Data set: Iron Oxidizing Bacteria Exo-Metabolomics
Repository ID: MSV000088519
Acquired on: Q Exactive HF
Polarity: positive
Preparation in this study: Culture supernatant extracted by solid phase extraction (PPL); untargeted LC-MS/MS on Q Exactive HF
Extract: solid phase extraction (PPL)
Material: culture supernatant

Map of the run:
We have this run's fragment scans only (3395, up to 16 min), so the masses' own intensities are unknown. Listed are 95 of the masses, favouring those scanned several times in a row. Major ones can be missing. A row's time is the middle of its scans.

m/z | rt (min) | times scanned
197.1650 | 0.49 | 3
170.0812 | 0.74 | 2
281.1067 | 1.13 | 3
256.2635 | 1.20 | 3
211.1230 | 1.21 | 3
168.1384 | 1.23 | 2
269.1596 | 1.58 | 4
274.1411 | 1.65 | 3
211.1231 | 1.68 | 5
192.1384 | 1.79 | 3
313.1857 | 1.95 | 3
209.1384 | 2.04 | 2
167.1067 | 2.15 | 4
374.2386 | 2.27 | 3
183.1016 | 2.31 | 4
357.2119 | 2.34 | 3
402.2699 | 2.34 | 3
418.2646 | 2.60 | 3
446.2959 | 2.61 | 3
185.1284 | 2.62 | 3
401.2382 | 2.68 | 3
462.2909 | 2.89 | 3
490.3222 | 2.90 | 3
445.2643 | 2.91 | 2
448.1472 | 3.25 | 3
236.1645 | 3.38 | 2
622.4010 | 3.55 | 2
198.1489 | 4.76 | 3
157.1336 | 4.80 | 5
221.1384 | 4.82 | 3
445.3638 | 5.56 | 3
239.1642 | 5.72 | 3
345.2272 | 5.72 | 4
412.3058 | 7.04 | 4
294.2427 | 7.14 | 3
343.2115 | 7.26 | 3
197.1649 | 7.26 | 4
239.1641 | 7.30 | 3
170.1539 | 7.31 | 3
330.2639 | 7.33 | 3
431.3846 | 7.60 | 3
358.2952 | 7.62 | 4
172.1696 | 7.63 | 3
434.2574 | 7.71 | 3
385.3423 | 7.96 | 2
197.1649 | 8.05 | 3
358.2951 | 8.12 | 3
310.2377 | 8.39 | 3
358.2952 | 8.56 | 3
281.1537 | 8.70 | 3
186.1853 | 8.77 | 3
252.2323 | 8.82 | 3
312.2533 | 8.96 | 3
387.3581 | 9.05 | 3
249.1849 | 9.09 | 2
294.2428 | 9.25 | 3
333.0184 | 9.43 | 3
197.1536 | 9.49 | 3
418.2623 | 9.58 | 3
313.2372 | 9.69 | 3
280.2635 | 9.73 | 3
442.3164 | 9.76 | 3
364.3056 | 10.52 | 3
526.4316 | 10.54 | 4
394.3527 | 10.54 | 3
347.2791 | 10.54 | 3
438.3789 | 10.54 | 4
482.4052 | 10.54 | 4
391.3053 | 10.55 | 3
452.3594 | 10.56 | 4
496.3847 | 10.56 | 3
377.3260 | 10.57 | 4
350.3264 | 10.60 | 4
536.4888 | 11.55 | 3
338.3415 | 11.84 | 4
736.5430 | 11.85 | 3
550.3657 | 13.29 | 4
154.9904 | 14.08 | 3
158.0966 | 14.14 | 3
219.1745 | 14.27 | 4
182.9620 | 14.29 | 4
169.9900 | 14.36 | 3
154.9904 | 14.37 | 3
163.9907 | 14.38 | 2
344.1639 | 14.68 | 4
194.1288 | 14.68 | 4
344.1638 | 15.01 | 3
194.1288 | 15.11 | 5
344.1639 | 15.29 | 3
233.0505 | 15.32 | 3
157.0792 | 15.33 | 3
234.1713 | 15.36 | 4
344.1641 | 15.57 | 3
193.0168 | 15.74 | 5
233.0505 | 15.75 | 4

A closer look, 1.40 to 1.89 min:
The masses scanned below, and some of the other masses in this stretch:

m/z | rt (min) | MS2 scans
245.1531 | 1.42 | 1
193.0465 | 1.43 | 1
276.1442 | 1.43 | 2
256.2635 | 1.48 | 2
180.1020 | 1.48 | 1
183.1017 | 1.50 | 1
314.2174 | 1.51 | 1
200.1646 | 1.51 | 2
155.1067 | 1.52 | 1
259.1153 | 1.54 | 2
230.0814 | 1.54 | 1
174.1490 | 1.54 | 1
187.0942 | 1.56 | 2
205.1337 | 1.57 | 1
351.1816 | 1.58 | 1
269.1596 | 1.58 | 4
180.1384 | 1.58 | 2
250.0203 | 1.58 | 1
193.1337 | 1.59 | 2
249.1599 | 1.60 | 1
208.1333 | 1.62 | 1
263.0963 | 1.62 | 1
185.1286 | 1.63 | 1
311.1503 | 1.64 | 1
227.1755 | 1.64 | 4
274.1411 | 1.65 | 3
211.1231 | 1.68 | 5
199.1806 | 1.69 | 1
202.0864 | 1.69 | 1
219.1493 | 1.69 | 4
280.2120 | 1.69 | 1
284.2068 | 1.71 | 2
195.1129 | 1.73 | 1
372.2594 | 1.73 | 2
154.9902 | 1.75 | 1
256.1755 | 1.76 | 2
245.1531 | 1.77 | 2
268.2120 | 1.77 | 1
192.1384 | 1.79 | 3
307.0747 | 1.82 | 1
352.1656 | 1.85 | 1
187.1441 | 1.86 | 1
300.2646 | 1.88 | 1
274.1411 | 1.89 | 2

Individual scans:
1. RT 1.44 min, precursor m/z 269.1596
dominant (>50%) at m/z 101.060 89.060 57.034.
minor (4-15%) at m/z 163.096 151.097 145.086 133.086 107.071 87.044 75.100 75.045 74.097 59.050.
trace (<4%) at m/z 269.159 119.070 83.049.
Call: Likely formula C11H24O7 ([M+H]+, ion C11H25O7+). Estimated probability 0.97.
Candidates for C11H24O7 [M+H]+, with the chance of each: 21% 1,3-bis[2-(2-hydroxyethoxy)ethoxy]propan-2-ol, OCCOCCOCC(O)COCCOCCO; 9% 2-[2-[2,3-bis(2-hydroxyethoxy)propoxy]ethoxy]ethanol, OCCOCCOCC(COCCO)OCCO; 7% 2-[2-[1,3-bis(2-hydroxyethoxy)propan-2-yloxy]ethoxy]ethanol, OCCOCCOC(COCCO)COCCO; 3% OCCOCCOCC(CO)OCCOCCO (in silico); 60% none of these
Fragment ions: 269.159: C11H25O7+ precursor; 163.096: C7H15O4+; 151.097: C6H15O4+; 145.086: C7H13O3+; 133.086: C6H13O3+; 107.071: C4H11O3+; 101.060: C5H9O2+; 89.060: C4H9O2+; 87.044: C4H7O2+; 75.045: C3H7O2+; 59.050: C3H7O+; 57.034: C3H5O+

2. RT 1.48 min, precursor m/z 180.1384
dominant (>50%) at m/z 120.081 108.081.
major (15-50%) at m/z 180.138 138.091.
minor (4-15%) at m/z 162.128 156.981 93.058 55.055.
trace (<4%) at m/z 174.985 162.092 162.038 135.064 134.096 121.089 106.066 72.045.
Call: Ion formula C11H18NO+; adduct and structure open. Estimated probability 1.00.
Fragment ions: 180.138: C11H18NO+ precursor; 162.128: C11H16N+; 138.091: C8H12NO+; 120.081: C8H10N+; 108.081: C7H10N+; 55.055: C4H7+

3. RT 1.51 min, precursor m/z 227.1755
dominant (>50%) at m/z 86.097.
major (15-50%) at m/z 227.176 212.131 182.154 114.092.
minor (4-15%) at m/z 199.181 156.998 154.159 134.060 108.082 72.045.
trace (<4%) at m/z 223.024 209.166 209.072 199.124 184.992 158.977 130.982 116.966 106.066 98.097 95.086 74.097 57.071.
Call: Ion formula C12H23N2O2+; adduct and structure open. Estimated probability 1.00.
Fragment ions: 227.176: C12H23N2O2+ precursor; 199.181: C11H23N2O+; 182.154: C11H20NO+; 154.159: C10H20N+; 114.092: C6H12NO+; 108.082: C7H10N+; 86.097: C5H12N+; 72.045: C3H6NO+

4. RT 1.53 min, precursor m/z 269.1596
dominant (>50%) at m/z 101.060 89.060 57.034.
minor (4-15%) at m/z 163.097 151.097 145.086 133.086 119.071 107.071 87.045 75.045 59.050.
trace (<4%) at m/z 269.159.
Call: Likely formula C11H24O7 ([M+H]+, ion C11H25O7+). Estimated probability 0.97.
Candidates for C11H24O7 [M+H]+, with the chance of each: 21% 1,3-bis[2-(2-hydroxyethoxy)ethoxy]propan-2-ol, OCCOCCOCC(O)COCCOCCO; 9% 2-[2-[2,3-bis(2-hydroxyethoxy)propoxy]ethoxy]ethanol, OCCOCCOCC(COCCO)OCCO; 7% 2-[2-[1,3-bis(2-hydroxyethoxy)propan-2-yloxy]ethoxy]ethanol, OCCOCCOC(COCCO)COCCO; 3% OCCOCCOCC(CO)OCCOCCO (in silico); 60% none of these
Fragment ions: 269.159: C11H25O7+ precursor; 163.097: C7H15O4+; 151.097: C6H15O4+; 145.086: C7H13O3+; 133.086: C6H13O3+; 119.071: C5H11O3+; 107.071: C4H11O3+; 101.060: C5H9O2+; 89.060: C4H9O2+; 87.045: C4H7O2+; 75.045: C3H7O2+; 59.050: C3H7O+; 57.034: C3H5O+

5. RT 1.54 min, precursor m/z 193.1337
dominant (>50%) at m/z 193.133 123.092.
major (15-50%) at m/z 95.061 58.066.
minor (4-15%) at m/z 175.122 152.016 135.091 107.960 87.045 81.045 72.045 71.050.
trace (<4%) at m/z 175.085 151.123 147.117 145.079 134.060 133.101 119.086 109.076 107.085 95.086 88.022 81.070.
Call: Ion formula C11H17N2O+; adduct and structure open. Estimated probability 0.98.
Fragment ions: 193.133: C11H17N2O+ precursor; 175.122: C11H15N2+; 135.091: C8H11N2+; 123.092: C7H11N2+; 95.061: C5H7N2+; 81.045: C4H5N2+; 72.045: C3H6NO+; 71.050: C4H7O+; 58.066: C3H8N+

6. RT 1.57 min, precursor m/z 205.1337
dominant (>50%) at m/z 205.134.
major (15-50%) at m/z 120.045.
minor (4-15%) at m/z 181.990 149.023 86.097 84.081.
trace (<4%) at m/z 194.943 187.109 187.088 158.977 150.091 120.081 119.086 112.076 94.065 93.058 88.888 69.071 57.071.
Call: Likely formula C12H16N2O ([M+H]+, ion C12H17N2O+). Estimated probability 0.84.
Fragment ions: 205.134: C12H17N2O+ precursor; 120.081: C8H10N+; 120.045: C7H6NO+; 119.086: C9H11+; 112.076: C6H10NO+; 94.065: C6H8N+; 86.097: C5H12N+; 84.081: C5H10N+; 69.071: C5H9+; 57.071: C4H9+

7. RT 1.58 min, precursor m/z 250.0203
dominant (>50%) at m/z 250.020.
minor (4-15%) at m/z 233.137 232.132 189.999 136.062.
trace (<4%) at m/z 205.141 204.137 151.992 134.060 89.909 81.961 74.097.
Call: Mass differences fit C2H4O2 to 189.999.

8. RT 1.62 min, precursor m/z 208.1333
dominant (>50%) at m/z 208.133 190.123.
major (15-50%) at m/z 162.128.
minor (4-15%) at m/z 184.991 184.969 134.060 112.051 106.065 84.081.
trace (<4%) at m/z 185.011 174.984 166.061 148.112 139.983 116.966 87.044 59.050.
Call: Ion formula C12H18NO2+; adduct and structure open. Estimated probability 1.00.
Fragment ions: 208.133: C12H18NO2+ precursor; 190.123: C12H16NO+; 162.128: C11H16N+; 148.112: C10H14N+; 134.060: C8H8NO+; 106.065: C7H8N+; 87.044: C4H7O2+; 84.081: C5H10N+; 59.050: C3H7O+

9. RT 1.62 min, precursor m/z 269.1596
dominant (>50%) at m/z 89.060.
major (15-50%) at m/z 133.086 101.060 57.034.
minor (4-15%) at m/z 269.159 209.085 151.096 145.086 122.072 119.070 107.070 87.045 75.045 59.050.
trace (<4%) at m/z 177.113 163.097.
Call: Likely formula C11H24O7 ([M+H]+, ion C11H25O7+). Estimated probability 0.99.
Candidates for C11H24O7 [M+H]+, with the chance of each: 12% OCCOCCOCCOCC(O)COCCO (in silico); 11% OCCOCCOCCOCCOCC(O)CO; 77% none of these
Fragment ions: 269.159: C11H25O7+ precursor; 151.096: C6H15O4+; 145.086: C7H13O3+; 133.086: C6H13O3+; 119.070: C5H11O3+; 107.070: C4H11O3+; 101.060: C5H9O2+; 89.060: C4H9O2+; 87.045: C4H7O2+; 75.045: C3H7O2+; 59.050: C3H7O+; 57.034: C3H5O+

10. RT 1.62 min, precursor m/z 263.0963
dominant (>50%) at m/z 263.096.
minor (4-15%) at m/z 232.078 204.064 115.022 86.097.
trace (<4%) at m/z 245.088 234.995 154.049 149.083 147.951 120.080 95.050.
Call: Best ion formula, uncertain: C12H15N4OS+.

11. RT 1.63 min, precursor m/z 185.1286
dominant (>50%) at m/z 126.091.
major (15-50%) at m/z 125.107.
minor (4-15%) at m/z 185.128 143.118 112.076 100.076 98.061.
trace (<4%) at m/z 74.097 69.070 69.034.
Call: Ion formula C9H17N2O2+; adduct and structure open. Estimated probability 1.00. Likely class: Pyrrolidines.
Fragment ions: 185.128: C9H17N2O2+ precursor; 143.118: C7H15N2O+; 126.091: C7H12NO+; 125.107: C7H13N2+; 112.076: C6H10NO+; 100.076: C5H10NO+; 98.061: C5H8NO+

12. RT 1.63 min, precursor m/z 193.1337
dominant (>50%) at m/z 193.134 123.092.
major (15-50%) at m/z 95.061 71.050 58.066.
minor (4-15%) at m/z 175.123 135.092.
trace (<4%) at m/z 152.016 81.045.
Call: Ion formula C11H17N2O+; adduct and structure open. Estimated probability 0.98.
Fragment ions: 193.134: C11H17N2O+ precursor; 175.123: C11H15N2+; 135.092: C8H11N2+; 123.092: C7H11N2+; 95.061: C5H7N2+; 71.050: C4H7O+; 58.066: C3H8N+

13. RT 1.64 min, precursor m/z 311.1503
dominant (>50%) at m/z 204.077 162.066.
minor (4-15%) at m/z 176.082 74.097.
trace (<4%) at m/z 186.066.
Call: C17H19N4O2+ fits the precursor's mass; [M+H]+ of C17H18N4O2. Structure not assigned.
Fragment ions: 204.077: C10H10N3O2+; 176.082: C9H10N3O+; 162.066: C8H8N3O+; 74.097: C4H12N+

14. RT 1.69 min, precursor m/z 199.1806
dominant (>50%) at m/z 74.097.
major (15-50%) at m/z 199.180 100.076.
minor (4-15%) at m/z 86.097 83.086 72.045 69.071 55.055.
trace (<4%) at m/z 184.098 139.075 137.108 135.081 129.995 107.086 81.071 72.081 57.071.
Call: Likely formula C11H22N2O ([M+H]+, ion C11H23N2O+). Estimated probability 0.94.
Candidates for C11H22N2O [M+H]+, with the chance of each: 20% 3-cyclohexyl-1,1-diethylurea, CCN(CC)C(=O)NC1CCCCC1; 80% none of these
Fragment ions: 199.180: C11H23N2O+ precursor; 100.076: C5H10NO+; 86.097: C5H12N+; 83.086: C6H11+; 74.097: C4H12N+; 72.045: C3H6NO+; 69.071: C5H9+; 55.055: C4H7+

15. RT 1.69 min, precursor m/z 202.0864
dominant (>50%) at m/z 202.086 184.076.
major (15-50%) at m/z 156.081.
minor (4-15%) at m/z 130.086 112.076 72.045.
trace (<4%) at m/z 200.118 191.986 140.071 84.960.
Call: Mass differences fit H2O to 184.076, CH2O2 to 156.081. Ranked ion formulas (unconfirmed): C12H12NO2+ 0.80. Top candidate: [M+H]+ of C12H11NO2. Assuming C12H12NO2+: assigned product ions: 184.076 C12H10NO+, 156.081 C11H10N+, 72.045 C3H6NO+.

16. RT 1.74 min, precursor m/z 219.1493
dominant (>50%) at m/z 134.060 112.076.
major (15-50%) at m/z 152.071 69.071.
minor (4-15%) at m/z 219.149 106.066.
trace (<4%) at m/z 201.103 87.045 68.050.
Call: Likely formula C13H18N2O ([M+H]+, ion C13H19N2O+). Estimated probability 0.96.
Candidates for C13H18N2O [M+H]+, with the chance of each: 17% N-methyl-N-phenylpiperidine-1-carboxamide, CN(C(=O)N1CCCCC1)c1ccccc1; 83% none of these
Fragment ions: 219.149: C13H19N2O+ precursor; 134.060: C8H8NO+; 112.076: C6H10NO+; 106.066: C7H8N+; 69.071: C5H9+

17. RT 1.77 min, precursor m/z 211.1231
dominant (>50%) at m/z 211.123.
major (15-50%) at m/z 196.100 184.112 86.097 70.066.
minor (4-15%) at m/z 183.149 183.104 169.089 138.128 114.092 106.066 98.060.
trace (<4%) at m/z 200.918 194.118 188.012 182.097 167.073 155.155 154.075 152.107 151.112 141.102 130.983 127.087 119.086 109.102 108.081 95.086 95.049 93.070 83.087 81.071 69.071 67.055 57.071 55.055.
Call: Ion formula C14H15N2+; adduct and structure open. Possibly formed in the source. Estimated probability 0.99.
Fragment ions: 211.123: C14H15N2+ precursor; 196.100: C13H12N2+•; 184.112: C13H14N+; 183.104: C13H13N+•; 182.097: C13H12N+; 169.089: C12H11N+•; 119.086: C9H11+; 108.081: C7H10N+; 106.066: C7H8N+; 95.086: C7H11+; 83.087: C6H11+; 81.071: C6H9+; 70.066: C4H8N+; 69.071: C5H9+; 67.055: C5H7+; 55.055: C4H7+

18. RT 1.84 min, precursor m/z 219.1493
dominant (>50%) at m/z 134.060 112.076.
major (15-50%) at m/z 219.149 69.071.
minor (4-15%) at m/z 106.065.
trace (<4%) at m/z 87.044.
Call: Likely formula C13H18N2O ([M+H]+, ion C13H19N2O+). Estimated probability 0.96.
Candidates for C13H18N2O [M+H]+, with the chance of each: 17% N-methyl-N-phenylpiperidine-1-carboxamide, CN(C(=O)N1CCCCC1)c1ccccc1; 83% none of these
Fragment ions: 219.149: C13H19N2O+ precursor; 134.060: C8H8NO+; 112.076: C6H10NO+; 106.065: C7H8N+; 69.071: C5H9+

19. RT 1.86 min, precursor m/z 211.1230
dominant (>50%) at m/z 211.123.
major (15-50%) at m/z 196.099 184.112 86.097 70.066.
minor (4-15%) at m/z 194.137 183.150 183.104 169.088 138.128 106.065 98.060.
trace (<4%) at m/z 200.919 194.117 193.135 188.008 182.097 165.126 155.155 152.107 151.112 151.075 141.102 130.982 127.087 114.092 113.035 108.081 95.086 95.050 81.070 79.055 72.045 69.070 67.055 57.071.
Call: Likely formula C14H14N2 ([M+H]+, ion C14H15N2+). Estimated probability 0.90.
Candidates for C14H14N2 [M+H]+, with the chance of each: 10% CN(c1ccccc1)c1ccc(C=N)cc1 (in silico); 90% none of these
Fragment ions: 211.123: C14H15N2+ precursor; 196.099: C13H12N2+•; 184.112: C13H14N+; 183.104: C13H13N+•; 182.097: C13H12N+; 169.088: C12H11N+•; 108.081: C7H10N+; 106.065: C7H8N+; 95.086: C7H11+; 81.070: C6H9+; 79.055: C6H7+; 70.066: C4H8N+; 69.070: C5H9+; 67.055: C5H7+; 57.071: C4H9+

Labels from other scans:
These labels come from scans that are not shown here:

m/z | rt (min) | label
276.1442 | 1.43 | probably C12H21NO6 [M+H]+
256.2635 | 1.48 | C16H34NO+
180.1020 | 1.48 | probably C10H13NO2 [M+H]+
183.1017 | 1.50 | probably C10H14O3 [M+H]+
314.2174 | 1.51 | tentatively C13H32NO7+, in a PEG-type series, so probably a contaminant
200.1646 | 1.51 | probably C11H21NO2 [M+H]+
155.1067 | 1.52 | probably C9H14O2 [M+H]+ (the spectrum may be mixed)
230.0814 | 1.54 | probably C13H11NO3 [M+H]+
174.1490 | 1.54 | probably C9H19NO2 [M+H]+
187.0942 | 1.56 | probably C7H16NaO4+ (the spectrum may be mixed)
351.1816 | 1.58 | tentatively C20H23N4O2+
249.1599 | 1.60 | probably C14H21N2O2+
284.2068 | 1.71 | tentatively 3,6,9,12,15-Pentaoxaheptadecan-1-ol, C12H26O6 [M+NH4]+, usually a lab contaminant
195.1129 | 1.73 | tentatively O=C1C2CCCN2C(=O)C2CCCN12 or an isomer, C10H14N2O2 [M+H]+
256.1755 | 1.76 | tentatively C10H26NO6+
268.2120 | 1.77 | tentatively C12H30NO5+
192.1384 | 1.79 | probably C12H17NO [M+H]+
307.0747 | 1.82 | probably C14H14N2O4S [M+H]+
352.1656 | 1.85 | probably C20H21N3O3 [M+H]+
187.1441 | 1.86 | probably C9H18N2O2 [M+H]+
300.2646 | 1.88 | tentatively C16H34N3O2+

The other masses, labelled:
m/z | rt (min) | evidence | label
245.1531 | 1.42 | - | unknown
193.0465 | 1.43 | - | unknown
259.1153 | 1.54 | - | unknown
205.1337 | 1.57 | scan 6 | probably C12H16N2O [M+H]+
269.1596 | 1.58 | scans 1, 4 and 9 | probably C11H24O7 [M+H]+, in a PEG-type series, so probably a contaminant
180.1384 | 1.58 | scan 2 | C11H18NO+
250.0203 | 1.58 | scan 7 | unknown
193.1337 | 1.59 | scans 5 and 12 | C11H17N2O+
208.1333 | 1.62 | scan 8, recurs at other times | C12H18NO2+ (perhaps background, or a peak's tail)
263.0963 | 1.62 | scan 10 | tentatively C12H15N4OS+
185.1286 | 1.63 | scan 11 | C9H17N2O2+
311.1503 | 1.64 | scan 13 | probably C17H18N4O2 [M+H]+
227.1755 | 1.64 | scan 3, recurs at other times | C12H23N2O2+ (perhaps background, or a peak's tail)
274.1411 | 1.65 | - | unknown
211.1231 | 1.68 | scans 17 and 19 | probably C14H14N2 [M+H]+
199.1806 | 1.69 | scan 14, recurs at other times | probably C11H22N2O [M+H]+ (perhaps background, or a peak's tail)
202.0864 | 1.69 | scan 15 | unknown
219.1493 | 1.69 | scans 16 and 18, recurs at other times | probably C13H18N2O [M+H]+ (perhaps background, or a peak's tail)
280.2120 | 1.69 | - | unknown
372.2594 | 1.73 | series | likely an ethoxylated polymer, in a series 44.026 Da apart in neutral mass
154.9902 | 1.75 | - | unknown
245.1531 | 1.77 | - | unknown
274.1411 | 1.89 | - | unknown